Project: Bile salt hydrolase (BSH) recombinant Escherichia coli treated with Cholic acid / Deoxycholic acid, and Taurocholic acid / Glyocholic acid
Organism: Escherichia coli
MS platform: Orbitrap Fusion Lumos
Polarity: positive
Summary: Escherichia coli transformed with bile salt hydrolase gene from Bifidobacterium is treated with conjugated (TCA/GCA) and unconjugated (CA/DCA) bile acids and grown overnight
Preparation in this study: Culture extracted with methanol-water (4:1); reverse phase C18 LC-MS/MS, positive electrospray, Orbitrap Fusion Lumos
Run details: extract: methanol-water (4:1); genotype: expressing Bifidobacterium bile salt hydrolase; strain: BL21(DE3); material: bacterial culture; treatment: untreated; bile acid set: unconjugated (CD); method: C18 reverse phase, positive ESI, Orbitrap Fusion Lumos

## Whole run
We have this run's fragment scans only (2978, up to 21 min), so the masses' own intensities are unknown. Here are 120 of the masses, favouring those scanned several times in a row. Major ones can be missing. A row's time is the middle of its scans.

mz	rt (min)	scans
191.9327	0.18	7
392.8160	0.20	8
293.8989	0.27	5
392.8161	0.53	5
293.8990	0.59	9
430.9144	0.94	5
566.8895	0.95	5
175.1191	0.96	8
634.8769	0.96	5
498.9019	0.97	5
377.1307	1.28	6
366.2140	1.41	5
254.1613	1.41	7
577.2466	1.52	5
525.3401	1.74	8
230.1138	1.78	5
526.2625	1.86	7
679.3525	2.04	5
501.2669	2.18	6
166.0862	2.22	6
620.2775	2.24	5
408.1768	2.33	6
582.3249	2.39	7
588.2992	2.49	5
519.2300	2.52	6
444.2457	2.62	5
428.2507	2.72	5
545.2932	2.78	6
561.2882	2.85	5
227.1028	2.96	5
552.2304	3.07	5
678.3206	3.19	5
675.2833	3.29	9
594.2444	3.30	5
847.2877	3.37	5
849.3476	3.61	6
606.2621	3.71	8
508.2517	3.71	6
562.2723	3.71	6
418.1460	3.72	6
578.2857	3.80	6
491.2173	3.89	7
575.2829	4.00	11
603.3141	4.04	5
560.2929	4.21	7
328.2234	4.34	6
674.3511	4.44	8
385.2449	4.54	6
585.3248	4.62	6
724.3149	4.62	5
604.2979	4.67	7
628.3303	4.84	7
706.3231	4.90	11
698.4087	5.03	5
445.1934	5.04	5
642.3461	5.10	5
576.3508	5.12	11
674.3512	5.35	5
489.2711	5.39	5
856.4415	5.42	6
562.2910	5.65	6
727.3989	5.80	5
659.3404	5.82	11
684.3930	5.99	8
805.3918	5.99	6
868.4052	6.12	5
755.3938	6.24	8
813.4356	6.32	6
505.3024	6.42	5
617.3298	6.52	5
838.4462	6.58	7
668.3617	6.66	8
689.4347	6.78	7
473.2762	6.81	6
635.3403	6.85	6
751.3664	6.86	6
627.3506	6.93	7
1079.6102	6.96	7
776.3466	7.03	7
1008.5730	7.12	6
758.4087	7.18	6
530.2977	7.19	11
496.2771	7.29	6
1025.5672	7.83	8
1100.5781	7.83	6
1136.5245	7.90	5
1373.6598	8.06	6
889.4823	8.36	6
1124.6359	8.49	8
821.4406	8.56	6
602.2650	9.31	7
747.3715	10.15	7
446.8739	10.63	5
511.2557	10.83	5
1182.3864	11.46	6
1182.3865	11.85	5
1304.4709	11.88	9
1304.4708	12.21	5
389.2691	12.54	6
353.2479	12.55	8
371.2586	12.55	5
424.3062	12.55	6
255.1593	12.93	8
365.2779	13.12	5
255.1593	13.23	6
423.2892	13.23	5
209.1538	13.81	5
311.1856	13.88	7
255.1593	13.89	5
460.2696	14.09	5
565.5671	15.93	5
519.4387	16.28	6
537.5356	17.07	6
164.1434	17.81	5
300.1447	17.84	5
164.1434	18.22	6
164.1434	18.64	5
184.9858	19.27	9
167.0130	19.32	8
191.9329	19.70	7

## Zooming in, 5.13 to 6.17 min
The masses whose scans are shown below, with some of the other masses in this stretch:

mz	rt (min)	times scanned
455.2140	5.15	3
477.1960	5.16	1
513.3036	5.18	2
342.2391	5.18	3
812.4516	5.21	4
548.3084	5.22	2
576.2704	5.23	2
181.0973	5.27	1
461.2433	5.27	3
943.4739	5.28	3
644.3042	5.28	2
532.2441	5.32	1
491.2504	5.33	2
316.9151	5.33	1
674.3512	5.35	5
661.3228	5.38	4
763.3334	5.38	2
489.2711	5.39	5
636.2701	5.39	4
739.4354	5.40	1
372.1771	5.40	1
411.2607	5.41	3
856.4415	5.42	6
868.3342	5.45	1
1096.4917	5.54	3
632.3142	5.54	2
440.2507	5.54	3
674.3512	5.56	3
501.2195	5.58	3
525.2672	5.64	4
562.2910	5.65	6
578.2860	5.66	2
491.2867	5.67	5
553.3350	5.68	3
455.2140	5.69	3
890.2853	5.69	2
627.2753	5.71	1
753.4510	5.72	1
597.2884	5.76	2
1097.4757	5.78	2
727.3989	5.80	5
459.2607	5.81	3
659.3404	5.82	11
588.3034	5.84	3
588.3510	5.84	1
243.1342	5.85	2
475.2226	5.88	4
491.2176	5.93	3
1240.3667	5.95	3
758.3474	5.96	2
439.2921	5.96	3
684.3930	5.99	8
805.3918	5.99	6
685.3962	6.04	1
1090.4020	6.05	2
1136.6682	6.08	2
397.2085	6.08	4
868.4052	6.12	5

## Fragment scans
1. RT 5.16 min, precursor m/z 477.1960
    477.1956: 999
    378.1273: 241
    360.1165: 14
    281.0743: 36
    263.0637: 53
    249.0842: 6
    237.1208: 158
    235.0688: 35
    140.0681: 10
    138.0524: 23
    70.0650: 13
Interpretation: C20H30N4NaO8+; most likely C20H30N4O8 as [M+Na]+. No structure assigned. Likely class: Polypeptides.
Peaks: 477.1956 precursor; 378.1273 C15H21N3NaO7+ loss of C5H9NO; 360.1165 C15H19N3NaO6+; 281.0743 C10H14N2NaO6+; 263.0637 C10H12N2NaO5+; 237.1208 C10H18N2NaO3+; 235.0688 C9H12N2NaO4+; 140.0681 C5H11NNaO2+; 138.0524 C5H9NNaO2+; 70.0650 C4H8N+
Chance of each structure for C20H30N4O8 [M+Na]+: CC(C)C(NC(=O)C1CCCN1C(=O)C(CCC(=O)O)NC(=O)C1CCC(=O)N1)C(=O)O (in silico), p=21%; not listed, p=79%

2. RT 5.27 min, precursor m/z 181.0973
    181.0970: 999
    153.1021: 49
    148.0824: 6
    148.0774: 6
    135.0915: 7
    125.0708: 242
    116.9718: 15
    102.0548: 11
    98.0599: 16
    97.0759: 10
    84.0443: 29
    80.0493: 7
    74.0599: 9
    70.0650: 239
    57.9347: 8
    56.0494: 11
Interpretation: The ion is C9H13N2O2+.
Peaks: 181.0970 precursor; 153.1021 C8H13N2O+ loss of CO; 125.0708 C6H9N2O+ loss of C3H4O; 102.0548 C4H8NO2+ loss of C5H5N; 98.0599 C5H8NO+ loss of C4H5NO; 97.0759 C5H9N2+ loss of C4H4O2; 84.0443 C4H6NO+ loss of C5H7NO; 70.0650 C4H8N+; 56.0494 C3H6N+

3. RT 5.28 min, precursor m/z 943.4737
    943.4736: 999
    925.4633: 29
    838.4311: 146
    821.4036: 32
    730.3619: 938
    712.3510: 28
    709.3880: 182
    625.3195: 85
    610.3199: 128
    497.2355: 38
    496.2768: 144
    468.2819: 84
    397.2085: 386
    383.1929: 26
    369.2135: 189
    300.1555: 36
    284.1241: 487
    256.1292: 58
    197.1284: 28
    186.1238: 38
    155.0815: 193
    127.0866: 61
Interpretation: Best ion formula, uncertain: C40H67N10O16+.
Peaks: 943.4736 precursor; 838.4311 C37H60N9O13+; 284.1241 C12H18N3O5+; 256.1292 C11H18N3O4+; 186.1238 C8H16N3O2+; 155.0815 C7H11N2O2+; 127.0866 C6H11N2O+

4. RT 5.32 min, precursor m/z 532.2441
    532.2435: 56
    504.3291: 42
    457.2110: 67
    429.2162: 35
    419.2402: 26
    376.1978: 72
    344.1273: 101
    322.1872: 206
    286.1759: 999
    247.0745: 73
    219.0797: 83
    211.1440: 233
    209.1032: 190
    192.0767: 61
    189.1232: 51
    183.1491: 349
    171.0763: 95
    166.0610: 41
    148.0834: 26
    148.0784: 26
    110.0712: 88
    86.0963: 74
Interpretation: C22H38N5O8S+; most likely C22H37N5O8S as [M+H]+. No structure assigned.
Peaks: 532.2435 precursor; 457.2110 C20H33N4O6S+ loss of C2H5NO2; 376.1978 C18H26N5O4+; 344.1273 C14H22N3O5S+; 322.1872 C15H24N5O3+; 286.1759 C13H24N3O4+; 211.1440 C11H19N2O2+; 209.1032 C9H13N4O2+; 192.0767 C9H10N3O2+; 189.1232 C8H17N2O3+; 183.1491 C10H19N2O+; 171.0763 C7H11N2O3+; 166.0610 C7H8N3O2+; 110.0712 C5H8N3+; 86.0963 C5H12N+
Chance of each structure for C22H37N5O8S [M+H]+: CCC(C)C(NC(=O)C1CCCN1C(=O)C(CCSC)NC(=O)C(N)CC(=O)O)C(=O)NCC(=O)O (in silico), p=8%; CSCCC(NC(=O)C(N)CC(=O)O)C(=O)N1CCCC1C(=O)NC(CC(C)C)C(=O)NCC(=O)O (in silico), p=4%; not listed, p=88%

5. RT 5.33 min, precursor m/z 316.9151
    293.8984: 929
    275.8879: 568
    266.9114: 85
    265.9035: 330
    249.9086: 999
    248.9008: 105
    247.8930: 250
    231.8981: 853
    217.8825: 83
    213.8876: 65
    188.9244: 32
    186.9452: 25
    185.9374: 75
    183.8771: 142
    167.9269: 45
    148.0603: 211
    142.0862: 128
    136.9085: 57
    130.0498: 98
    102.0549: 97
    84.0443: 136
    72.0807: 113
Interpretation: Likely inorganic or metal-containing ion.

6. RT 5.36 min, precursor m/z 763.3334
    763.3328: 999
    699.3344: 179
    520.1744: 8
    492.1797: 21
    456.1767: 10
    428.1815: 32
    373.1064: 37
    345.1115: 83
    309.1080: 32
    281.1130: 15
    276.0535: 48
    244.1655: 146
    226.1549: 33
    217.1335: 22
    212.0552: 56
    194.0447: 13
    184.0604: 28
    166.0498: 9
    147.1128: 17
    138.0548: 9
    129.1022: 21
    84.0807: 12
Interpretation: Best ion formula, uncertain: C35H51N6O11S+.
Peaks: 763.3328 precursor; 699.3344 C34H47N6O10+ loss of CH4OS; 520.1744 C24H30N3O8S+; 492.1797 C23H30N3O7S+; 309.1080 C14H17N2O6+; 281.1130 C13H17N2O5+; 276.0535 C10H14NO6S+; 244.1655 C11H22N3O3+; 226.1549 C11H20N3O2+; 217.1335 C13H17N2O+; 212.0552 C9H10NO5+; 194.0447 C9H8NO4+; 184.0604 C8H10NO4+; 166.0498 C8H8NO3+; 147.1128 C6H15N2O2+; 138.0548 C7H8NO2+; 129.1022 C6H13N2O+; 84.0807 C5H10N+

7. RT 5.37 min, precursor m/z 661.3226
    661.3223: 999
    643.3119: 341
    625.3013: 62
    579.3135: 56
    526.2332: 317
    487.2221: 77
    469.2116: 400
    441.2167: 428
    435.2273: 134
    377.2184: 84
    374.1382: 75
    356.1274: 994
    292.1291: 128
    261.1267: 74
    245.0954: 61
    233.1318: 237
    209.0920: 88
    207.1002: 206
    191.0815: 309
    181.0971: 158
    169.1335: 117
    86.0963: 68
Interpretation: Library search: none. Tentative formulas, best first: C36H45N4O8+, score 0.11. Neutral losses: H2O to 643.3119. Low-mass fragments fit 169.1335 C9H17N2O+, 86.0963 C5H12N+.

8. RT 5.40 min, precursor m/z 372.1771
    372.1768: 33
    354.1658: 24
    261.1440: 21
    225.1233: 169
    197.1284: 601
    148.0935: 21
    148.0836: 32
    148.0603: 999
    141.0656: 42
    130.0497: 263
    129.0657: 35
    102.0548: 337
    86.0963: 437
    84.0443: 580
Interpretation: C16H26N3O7+; most likely C16H25N3O7 as [M+H]+. No structure assigned.
Peaks: 372.1768 precursor; 225.1233 C11H17N2O3+; 197.1284 C10H17N2O2+; 141.0656 C6H9N2O2+; 130.0497 C5H8NO3+; 102.0548 C4H8NO2+; 86.0963 C5H12N+; 84.0443 C4H6NO+
Chance of each structure: CC(C)CC(NC(=O)C1CCC(=O)N1)C(=O)NC(CCC(=O)O)C(=O)O as [M+H]+ (in silico), p=15%; Glu-Leu-Glu, CC(C)CC(NC(=O)C(N)CCC(=O)O)C(=O)NC(CCC(=O)O)C(=O)O as [M+H-H2O]+, p=10%; not listed, p=75%

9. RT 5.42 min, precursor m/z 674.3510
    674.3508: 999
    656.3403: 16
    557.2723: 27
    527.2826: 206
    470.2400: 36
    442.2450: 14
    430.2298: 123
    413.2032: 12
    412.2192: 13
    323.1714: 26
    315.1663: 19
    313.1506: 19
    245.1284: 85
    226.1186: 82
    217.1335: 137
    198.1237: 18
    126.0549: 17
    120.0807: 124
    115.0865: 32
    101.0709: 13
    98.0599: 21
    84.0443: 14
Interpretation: [M+H]+ of C32H47N7O9; probably CC(C)C(NC(=O)C(CO)NC(=O)C(CCC(N)=O)NC(=O)C1CCCN1C(=O)C1CCCN1C(=O)C(N)Cc1ccccc1)C(=O)O or a near isomer.
Peaks: 674.3508 precursor; 656.3403 C32H46N7O8+ loss of H2O; 557.2723 C27H37N6O7+; 527.2826 C23H39N6O8+; 470.2400 C24H32N5O5+; 442.2450 C23H32N5O4+; 430.2298 C18H32N5O7+; 413.2032 C18H29N4O7+; 412.2192 C18H30N5O6+; 323.1714 C15H23N4O4+; 315.1663 C13H23N4O5+; 313.1506 C13H21N4O5+; 245.1284 C14H17N2O2+; 226.1186 C10H16N3O3+; 217.1335 C13H17N2O+; 198.1237 C9H16N3O2+; 126.0549 C6H8NO2+; 120.0807 C8H10N+; 115.0865 C5H11N2O+; 101.0709 C4H9N2O+; 98.0599 C5H8NO+; 84.0443 C4H6NO+

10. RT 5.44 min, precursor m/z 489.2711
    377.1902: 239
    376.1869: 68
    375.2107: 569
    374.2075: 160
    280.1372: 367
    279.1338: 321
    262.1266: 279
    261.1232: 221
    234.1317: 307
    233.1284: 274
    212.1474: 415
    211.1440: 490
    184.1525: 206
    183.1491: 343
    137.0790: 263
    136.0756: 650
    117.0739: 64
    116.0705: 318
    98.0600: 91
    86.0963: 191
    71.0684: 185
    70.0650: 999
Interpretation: [M+H]+ of C25H36N4O6; a weak lead is CC(C)CC(N)C(=O)N1CCCC1C(=O)NC(Cc1ccc(O)cc1)C(=O)N1CCCC1C(=O)O or something close to it. Likely class: Polypeptides.
Peaks: 376.1869 C19H26N3O5+; 374.2075 C20H28N3O4+; 279.1338 C14H19N2O4+; 261.1232 C14H17N2O3+; 233.1284 C13H17N2O2+; 211.1440 C11H19N2O2+; 183.1491 C10H19N2O+; 136.0756 C8H10NO+; 116.0705 C5H10NO2+; 98.0600 C5H8NO+; 86.0963 C5H12N+; 70.0650 C4H8N+

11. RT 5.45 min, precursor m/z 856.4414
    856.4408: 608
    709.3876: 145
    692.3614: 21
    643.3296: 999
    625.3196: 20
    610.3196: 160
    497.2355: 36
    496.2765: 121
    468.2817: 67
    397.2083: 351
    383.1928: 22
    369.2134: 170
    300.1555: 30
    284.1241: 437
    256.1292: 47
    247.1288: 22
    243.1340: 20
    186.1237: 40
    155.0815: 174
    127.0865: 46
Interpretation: C37H62N9O14+; most likely C37H61N9O14 as [M+H]+. No structure assigned.
Peaks: 856.4408 precursor; 643.3296 C28H47N6O11+; 610.3196 C27H44N7O9+; 284.1241 C12H18N3O5+; 256.1292 C11H18N3O4+; 186.1237 C8H16N3O2+; 155.0815 C7H11N2O2+; 127.0865 C6H11N2O+
Chance of each structure for C37H61N9O14 [M+H]+: CCC(C)C(NC(=O)C(CCC(=O)O)NC(=O)CNC(=O)C1CCCN1C(=O)C(NC(=O)C(N)CC(N)=O)C(C)C)C(=O)NC(C(=O)NC(CCC(=O)O)C(=O)O)C(C)C (in silico), p=7%; CC(C)CC(NC(=O)C(CCC(=O)O)NC(=O)CNC(=O)C1CCCN1C(=O)C(NC(=O)C(N)CC(N)=O)C(C)C)C(=O)NC(C(=O)NC(CCC(=O)O)C(=O)O)C(C)C (in silico), p=4%; not listed, p=89%

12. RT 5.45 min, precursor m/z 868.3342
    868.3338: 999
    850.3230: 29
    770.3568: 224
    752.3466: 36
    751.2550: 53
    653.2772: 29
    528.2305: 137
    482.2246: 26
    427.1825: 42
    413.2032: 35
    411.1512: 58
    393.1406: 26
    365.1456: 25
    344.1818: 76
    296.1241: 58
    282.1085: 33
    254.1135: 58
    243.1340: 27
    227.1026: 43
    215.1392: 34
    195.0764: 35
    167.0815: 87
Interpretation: C33H55N7O18P+; most likely C33H54N7O18P as [M+H]+. No structure assigned.
Peaks: 868.3338 precursor; 850.3230 C33H53N7O17P+ loss of H2O; 770.3568 C33H52N7O14+ loss of H3PO4; 752.3466 C31H55N5O14P+; 296.1241 C13H18N3O5+; 282.1085 C12H16N3O5+; 254.1135 C11H16N3O4+; 243.1340 C11H19N2O4+; 227.1026 C10H15N2O4+; 215.1392 C10H19N2O3+; 195.0764 C9H11N2O3+; 167.0815 C8H11N2O2+

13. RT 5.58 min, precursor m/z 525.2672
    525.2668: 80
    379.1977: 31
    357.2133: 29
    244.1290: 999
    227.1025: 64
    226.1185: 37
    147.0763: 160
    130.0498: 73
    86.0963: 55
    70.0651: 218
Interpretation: C23H37N6O8+; most likely C23H36N6O8 as [M+H]+. No structure assigned.
Peaks: 525.2668 precursor; 244.1290 C10H18N3O4+; 227.1025 C10H15N2O4+; 147.0763 C5H11N2O3+; 130.0498 C5H8NO3+; 86.0963 C5H12N+; 70.0651 C4H8N+
Chance of each structure for C23H36N6O8 [M+H]+: CC(C)CC(NC(=O)CNC(=O)C1CCC(=O)N1)C(=O)N1CCCC1C(=O)NC(CCC(N)=O)C(=O)O (in silico), p=9%; CCC(C)C(NC(=O)CNC(=O)C1CCC(=O)N1)C(=O)N1CCCC1C(=O)NC(CCC(N)=O)C(=O)O (in silico), p=4%; not listed, p=87%

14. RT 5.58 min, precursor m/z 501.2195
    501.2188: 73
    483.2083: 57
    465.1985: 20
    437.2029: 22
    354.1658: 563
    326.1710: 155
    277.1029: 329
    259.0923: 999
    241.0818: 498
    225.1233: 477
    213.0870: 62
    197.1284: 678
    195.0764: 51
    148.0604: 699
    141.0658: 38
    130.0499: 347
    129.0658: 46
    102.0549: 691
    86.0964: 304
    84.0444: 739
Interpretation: C21H33N4O10+; most likely C21H32N4O10 as [M+H]+. No structure assigned.
Peaks: 501.2188 precursor; 483.2083 C21H31N4O9+ loss of H2O; 354.1658 C16H24N3O6+; 326.1710 C15H24N3O5+; 277.1029 C10H17N2O7+; 259.0923 C10H15N2O6+; 241.0818 C10H13N2O5+; 225.1233 C11H17N2O3+; 213.0870 C9H13N2O4+; 197.1284 C10H17N2O2+; 195.0764 C9H11N2O3+; 130.0499 C5H8NO3+; 129.0658 C5H9N2O2+; 102.0549 C4H8NO2+; 86.0964 C5H12N+; 84.0444 C4H6NO+
Chance of each structure for C21H32N4O10 [M+H]+: CC(C)CC(NC(=O)C1CCC(=O)N1)C(=O)NC(CCC(=O)O)C(=O)NC(CCC(=O)O)C(=O)O (in silico), p=13%; CCC(C)C(NC(=O)C1CCC(=O)N1)C(=O)NC(CCC(=O)O)C(=O)NC(CCC(=O)O)C(=O)O (in silico), p=5%; not listed, p=82%

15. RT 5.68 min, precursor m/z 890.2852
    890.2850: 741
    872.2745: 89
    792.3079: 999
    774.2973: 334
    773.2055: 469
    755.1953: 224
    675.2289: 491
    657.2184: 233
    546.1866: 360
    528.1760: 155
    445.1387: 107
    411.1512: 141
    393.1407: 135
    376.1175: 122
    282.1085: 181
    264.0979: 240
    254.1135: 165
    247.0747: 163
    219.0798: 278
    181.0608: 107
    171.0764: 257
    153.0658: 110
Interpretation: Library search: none. No formula scored well. Neutral losses: H3PO4 to 792.3079. Low-mass fragments fit 171.0764 C7H11N2O3+, 153.0658 C7H9N2O2+.

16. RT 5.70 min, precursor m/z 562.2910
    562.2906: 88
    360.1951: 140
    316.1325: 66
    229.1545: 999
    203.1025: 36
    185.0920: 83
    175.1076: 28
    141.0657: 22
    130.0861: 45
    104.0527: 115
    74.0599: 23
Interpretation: C24H44N5O8S+; most likely C24H43N5O8S as [M+H]+. No structure assigned.
Peaks: 562.2906 precursor; 360.1951 C16H30N3O4S+; 316.1325 C13H22N3O4S+; 229.1545 C11H21N2O3+; 185.0920 C8H13N2O3+; 130.0861 C6H12NO2+; 104.0527 C4H10NS+

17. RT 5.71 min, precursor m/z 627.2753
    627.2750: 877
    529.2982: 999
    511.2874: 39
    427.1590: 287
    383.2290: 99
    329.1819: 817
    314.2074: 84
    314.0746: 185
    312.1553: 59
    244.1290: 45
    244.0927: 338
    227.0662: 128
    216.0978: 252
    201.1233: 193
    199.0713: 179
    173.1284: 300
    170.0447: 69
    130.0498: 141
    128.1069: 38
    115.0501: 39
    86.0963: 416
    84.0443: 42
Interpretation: C23H44N6O12P+; most likely C23H43N6O12P as [M+H]+. No structure assigned.
Peaks: 627.2750 precursor; 529.2982 C23H41N6O8+ loss of H3PO4; 383.2290 C18H31N4O5+; 329.1819 C14H25N4O5+; 314.2074 C15H28N3O4+; 314.0746 C8H17N3O8P+; 312.1553 C14H22N3O5+; 244.1290 C10H18N3O4+; 244.0927 C9H14N3O5+; 227.0662 C9H11N2O5+; 216.0978 C8H14N3O4+; 201.1233 C9H17N2O3+; 199.0713 C8H11N2O4+; 173.1284 C8H17N2O2+; 170.0447 C7H8NO4+; 130.0498 C5H8NO3+; 86.0963 C5H12N+; 84.0443 C4H6NO+

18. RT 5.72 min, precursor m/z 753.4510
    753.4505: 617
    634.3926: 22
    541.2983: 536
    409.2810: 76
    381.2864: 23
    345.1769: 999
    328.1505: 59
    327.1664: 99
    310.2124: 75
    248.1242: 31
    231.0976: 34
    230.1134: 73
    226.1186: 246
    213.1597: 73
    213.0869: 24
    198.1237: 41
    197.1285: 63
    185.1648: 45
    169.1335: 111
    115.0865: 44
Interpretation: C35H61N8O10+; most likely C35H60N8O10 as [M+H]+. No structure assigned.
Peaks: 753.4505 precursor; 541.2983 C24H41N6O8+; 327.1664 C14H23N4O5+; 310.2124 C16H28N3O3+; 230.1134 C9H16N3O4+; 226.1186 C10H16N3O3+; 213.1597 C11H21N2O2+; 198.1237 C9H16N3O2+; 197.1285 C10H17N2O2+; 185.1648 C10H21N2O+; 169.1335 C9H17N2O+; 115.0865 C5H11N2O+
Chance of each structure for C35H60N8O10 [M+H]+: CC(C)CC(NC(=O)C(N)C(C)C)C(=O)N1CCCC1C(=O)NC(C(=O)N1CCCC1C(=O)NC(CCC(N)=O)C(=O)NC(C(=O)O)C(C)O)C(C)C (in silico), p=6%; CCC(C)C(NC(=O)C(N)C(C)C)C(=O)N1CCCC1C(=O)NC(C(=O)N1CCCC1C(=O)NC(CCC(N)=O)C(=O)NC(C(=O)O)C(C)O)C(C)C (in silico), p=4%; not listed, p=90%

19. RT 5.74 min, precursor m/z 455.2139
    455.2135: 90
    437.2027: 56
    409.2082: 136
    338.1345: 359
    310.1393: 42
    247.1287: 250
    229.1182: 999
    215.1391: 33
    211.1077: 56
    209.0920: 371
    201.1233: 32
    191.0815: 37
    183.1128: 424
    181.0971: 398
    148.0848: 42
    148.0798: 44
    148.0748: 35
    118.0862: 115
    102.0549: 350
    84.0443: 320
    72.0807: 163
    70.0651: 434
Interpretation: C20H31N4O8+; most likely C20H30N4O8 as [M+H]+. No structure assigned.
Peaks: 455.2135 precursor; 437.2027 C20H29N4O7+ loss of H2O; 409.2082 C19H29N4O6+ loss of CH2O2; 338.1345 C15H20N3O6+; 310.1393 C14H20N3O5+; 247.1287 C10H19N2O5+; 229.1182 C10H17N2O4+; 211.1077 C10H15N2O3+; 209.0920 C10H13N2O3+; 183.1128 C9H15N2O2+; 181.0971 C9H13N2O2+; 118.0862 C5H12NO2+; 102.0549 C4H8NO2+; 84.0443 C4H6NO+; 72.0807 C4H10N+; 70.0651 C4H8N+
Chance of each structure for C20H32N4O9 [M+H-H2O]+: CC(C)C(NC(=O)C(CCC(=O)O)NC(=O)C1CCCN1C(=O)C(N)CCC(=O)O)C(=O)O (in silico), p=10%; not listed, p=90%

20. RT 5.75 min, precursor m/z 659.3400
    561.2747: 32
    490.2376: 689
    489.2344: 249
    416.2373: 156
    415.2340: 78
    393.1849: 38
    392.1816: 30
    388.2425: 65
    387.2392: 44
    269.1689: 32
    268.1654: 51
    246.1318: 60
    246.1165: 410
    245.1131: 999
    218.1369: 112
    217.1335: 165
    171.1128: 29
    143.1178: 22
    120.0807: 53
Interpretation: [M+H]+ of C32H46N6O9; probably CC(NC(=O)C(N)C(C)C)C(=O)N1CCCC1C(=O)NC(Cc1ccccc1)C(=O)N1CCCC1C(=O)NC(CCC(=O)O)C(=O)O or a near isomer.
Peaks: 490.2376 C19H34N6O9+•; 489.2344 C24H33N4O7+; 415.2340 C22H31N4O4+; 387.2392 C21H31N4O3+; 268.1654 C13H22N3O3+; 245.1131 C10H17N2O5+; 217.1335 C13H17N2O+; 120.0807 C8H10N+

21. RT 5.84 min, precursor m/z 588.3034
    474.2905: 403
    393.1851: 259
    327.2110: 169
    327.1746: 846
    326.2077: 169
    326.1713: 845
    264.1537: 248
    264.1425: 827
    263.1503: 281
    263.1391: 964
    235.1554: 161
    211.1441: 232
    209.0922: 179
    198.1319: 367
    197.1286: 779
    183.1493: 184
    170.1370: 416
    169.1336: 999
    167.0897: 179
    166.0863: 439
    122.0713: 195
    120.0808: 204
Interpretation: [M+H]+ of C29H41N5O8; a weak lead is CC(C)C(NC(=O)C1CCCN1)C(=O)NC(CCC(=O)O)C(=O)N1CCCC1C(=O)NC(Cc1ccccc1)C(=O)O or something close to it.
Peaks: 326.2077 C16H28N3O4+; 326.1713 C15H24N3O5+; 263.1503 C13H19N4O2+; 263.1391 C14H19N2O3+; 235.1554 C12H19N4O+; 211.1441 C11H19N2O2+; 209.0922 C10H13N2O3+; 197.1286 C10H17N2O2+; 183.1493 C10H19N2O+; 169.1336 C9H17N2O+; 166.0863 C9H12NO2+; 122.0713 C6H8N3+; 120.0808 C8H10N+

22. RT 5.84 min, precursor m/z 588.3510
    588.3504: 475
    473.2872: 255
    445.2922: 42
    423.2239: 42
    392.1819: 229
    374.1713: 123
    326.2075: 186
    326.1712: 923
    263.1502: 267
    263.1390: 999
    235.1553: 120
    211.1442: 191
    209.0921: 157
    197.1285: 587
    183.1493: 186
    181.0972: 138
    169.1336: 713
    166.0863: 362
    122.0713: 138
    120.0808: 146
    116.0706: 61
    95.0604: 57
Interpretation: Best ion formula, uncertain: C29H46N7O6+.
Peaks: 588.3504 precursor; 473.2872 C24H37N6O4+; 445.2922 C23H37N6O3+; 423.2239 C20H31N4O6+; 392.1819 C19H26N3O6+; 374.1713 C19H24N3O5+; 263.1502 C13H19N4O2+; 263.1390 C14H19N2O3+; 235.1553 C12H19N4O+; 211.1442 C11H19N2O2+; 209.0921 C10H13N2O3+; 197.1285 C10H17N2O2+; 183.1493 C10H19N2O+; 181.0972 C9H13N2O2+; 169.1336 C9H17N2O+; 166.0863 C9H12NO2+; 122.0713 C6H8N3+; 120.0808 C8H10N+; 116.0706 C5H10NO2+; 95.0604 C5H7N2+

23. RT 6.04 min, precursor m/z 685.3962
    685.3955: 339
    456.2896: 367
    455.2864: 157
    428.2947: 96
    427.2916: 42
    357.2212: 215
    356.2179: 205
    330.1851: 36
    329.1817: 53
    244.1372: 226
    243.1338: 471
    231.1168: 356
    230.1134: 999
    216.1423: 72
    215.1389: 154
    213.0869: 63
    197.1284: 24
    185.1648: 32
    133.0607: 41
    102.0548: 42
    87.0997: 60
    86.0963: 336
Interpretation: C31H54N7O10+; most likely C31H53N7O10 as [M+H]+. No structure assigned. Likely class: Carboxylic acids and derivatives. What was isolated is the M+1 isotope of that ion.

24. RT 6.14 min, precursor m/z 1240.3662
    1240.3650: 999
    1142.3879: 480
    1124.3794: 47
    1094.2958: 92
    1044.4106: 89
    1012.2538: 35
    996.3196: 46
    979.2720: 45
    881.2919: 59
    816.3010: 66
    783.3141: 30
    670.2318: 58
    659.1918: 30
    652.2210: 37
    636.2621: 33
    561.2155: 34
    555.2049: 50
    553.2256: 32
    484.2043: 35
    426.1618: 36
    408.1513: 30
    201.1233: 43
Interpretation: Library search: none. No formula scored well. Neutral losses: H3PO4 to 1142.3879.

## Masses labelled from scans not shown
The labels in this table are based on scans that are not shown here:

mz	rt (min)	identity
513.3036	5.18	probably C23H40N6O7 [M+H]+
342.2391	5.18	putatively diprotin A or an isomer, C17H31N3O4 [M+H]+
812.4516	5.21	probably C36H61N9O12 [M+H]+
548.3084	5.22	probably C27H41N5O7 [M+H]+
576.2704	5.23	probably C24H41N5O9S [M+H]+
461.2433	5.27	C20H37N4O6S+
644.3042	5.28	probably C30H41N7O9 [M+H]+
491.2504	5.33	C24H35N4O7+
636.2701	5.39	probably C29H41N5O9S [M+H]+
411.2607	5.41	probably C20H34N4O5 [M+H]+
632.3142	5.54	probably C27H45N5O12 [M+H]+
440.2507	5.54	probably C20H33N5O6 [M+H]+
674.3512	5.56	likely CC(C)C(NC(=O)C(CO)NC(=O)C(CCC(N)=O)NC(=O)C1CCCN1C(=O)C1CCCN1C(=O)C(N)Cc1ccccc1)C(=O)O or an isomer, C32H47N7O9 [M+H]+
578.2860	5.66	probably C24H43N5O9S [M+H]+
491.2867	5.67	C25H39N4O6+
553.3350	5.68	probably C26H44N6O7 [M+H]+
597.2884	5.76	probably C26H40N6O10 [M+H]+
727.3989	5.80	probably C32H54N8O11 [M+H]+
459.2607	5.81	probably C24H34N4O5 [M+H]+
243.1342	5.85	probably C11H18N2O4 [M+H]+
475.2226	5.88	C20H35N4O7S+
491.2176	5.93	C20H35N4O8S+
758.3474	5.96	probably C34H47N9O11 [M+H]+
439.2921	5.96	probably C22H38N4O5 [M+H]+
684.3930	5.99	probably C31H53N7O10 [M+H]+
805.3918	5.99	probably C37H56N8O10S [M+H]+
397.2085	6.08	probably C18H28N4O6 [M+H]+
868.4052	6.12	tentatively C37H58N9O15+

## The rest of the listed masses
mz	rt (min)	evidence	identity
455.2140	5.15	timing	probably [M+H]+ of the molecule that gives 477.1960 (C20H30N4O8)
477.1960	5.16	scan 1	probably C20H30N4O8 [M+Na]+
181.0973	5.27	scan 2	C9H13N2O2+
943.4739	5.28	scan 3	tentatively C40H67N10O16+
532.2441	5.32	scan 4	probably C22H37N5O8S [M+H]+
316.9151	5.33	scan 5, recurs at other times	probably an inorganic or metal-containing ion (perhaps background, or a peak's tail)
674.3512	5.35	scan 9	likely CC(C)C(NC(=O)C(CO)NC(=O)C(CCC(N)=O)NC(=O)C1CCCN1C(=O)C1CCCN1C(=O)C(N)Cc1ccccc1)C(=O)O or an isomer, C32H47N7O9 [M+H]+
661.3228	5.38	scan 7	unknown
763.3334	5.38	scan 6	tentatively C35H51N6O11S+
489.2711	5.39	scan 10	tentatively CC(C)CC(N)C(=O)N1CCCC1C(=O)NC(Cc1ccc(O)cc1)C(=O)N1CCCC1C(=O)O or an isomer, C25H36N4O6 [M+H]+
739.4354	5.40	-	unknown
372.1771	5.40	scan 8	probably C16H25N3O7 [M+H]+
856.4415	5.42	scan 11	probably C37H61N9O14 [M+H]+
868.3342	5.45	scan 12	probably C33H54N7O18P [M+H]+
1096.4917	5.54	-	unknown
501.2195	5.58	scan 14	probably C21H32N4O10 [M+H]+
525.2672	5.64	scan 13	probably C23H36N6O8 [M+H]+
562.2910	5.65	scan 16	probably C24H43N5O8S [M+H]+
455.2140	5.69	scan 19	probably C20H30N4O8 [M+H]+
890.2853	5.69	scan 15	unknown
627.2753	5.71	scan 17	probably C23H43N6O12P [M+H]+
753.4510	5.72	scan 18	probably C35H60N8O10 [M+H]+
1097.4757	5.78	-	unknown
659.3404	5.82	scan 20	likely CC(NC(=O)C(N)C(C)C)C(=O)N1CCCC1C(=O)NC(Cc1ccccc1)C(=O)N1CCCC1C(=O)NC(CCC(=O)O)C(=O)O or an isomer, C32H46N6O9 [M+H]+
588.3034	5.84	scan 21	tentatively CC(C)C(NC(=O)C1CCCN1)C(=O)NC(CCC(=O)O)C(=O)N1CCCC1C(=O)NC(Cc1ccccc1)C(=O)O or an isomer, C29H41N5O8 [M+H]+
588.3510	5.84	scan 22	tentatively C29H46N7O6+
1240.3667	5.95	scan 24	unknown
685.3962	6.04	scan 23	perhaps an isotope peak of C31H54N7O10+
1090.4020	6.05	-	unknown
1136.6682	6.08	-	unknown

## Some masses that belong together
- At 5.16 min, 2 masses probably come from one molecule, C20H30N4O8: 477.1960 [M+Na]+ and 455.2140 [M+H]+.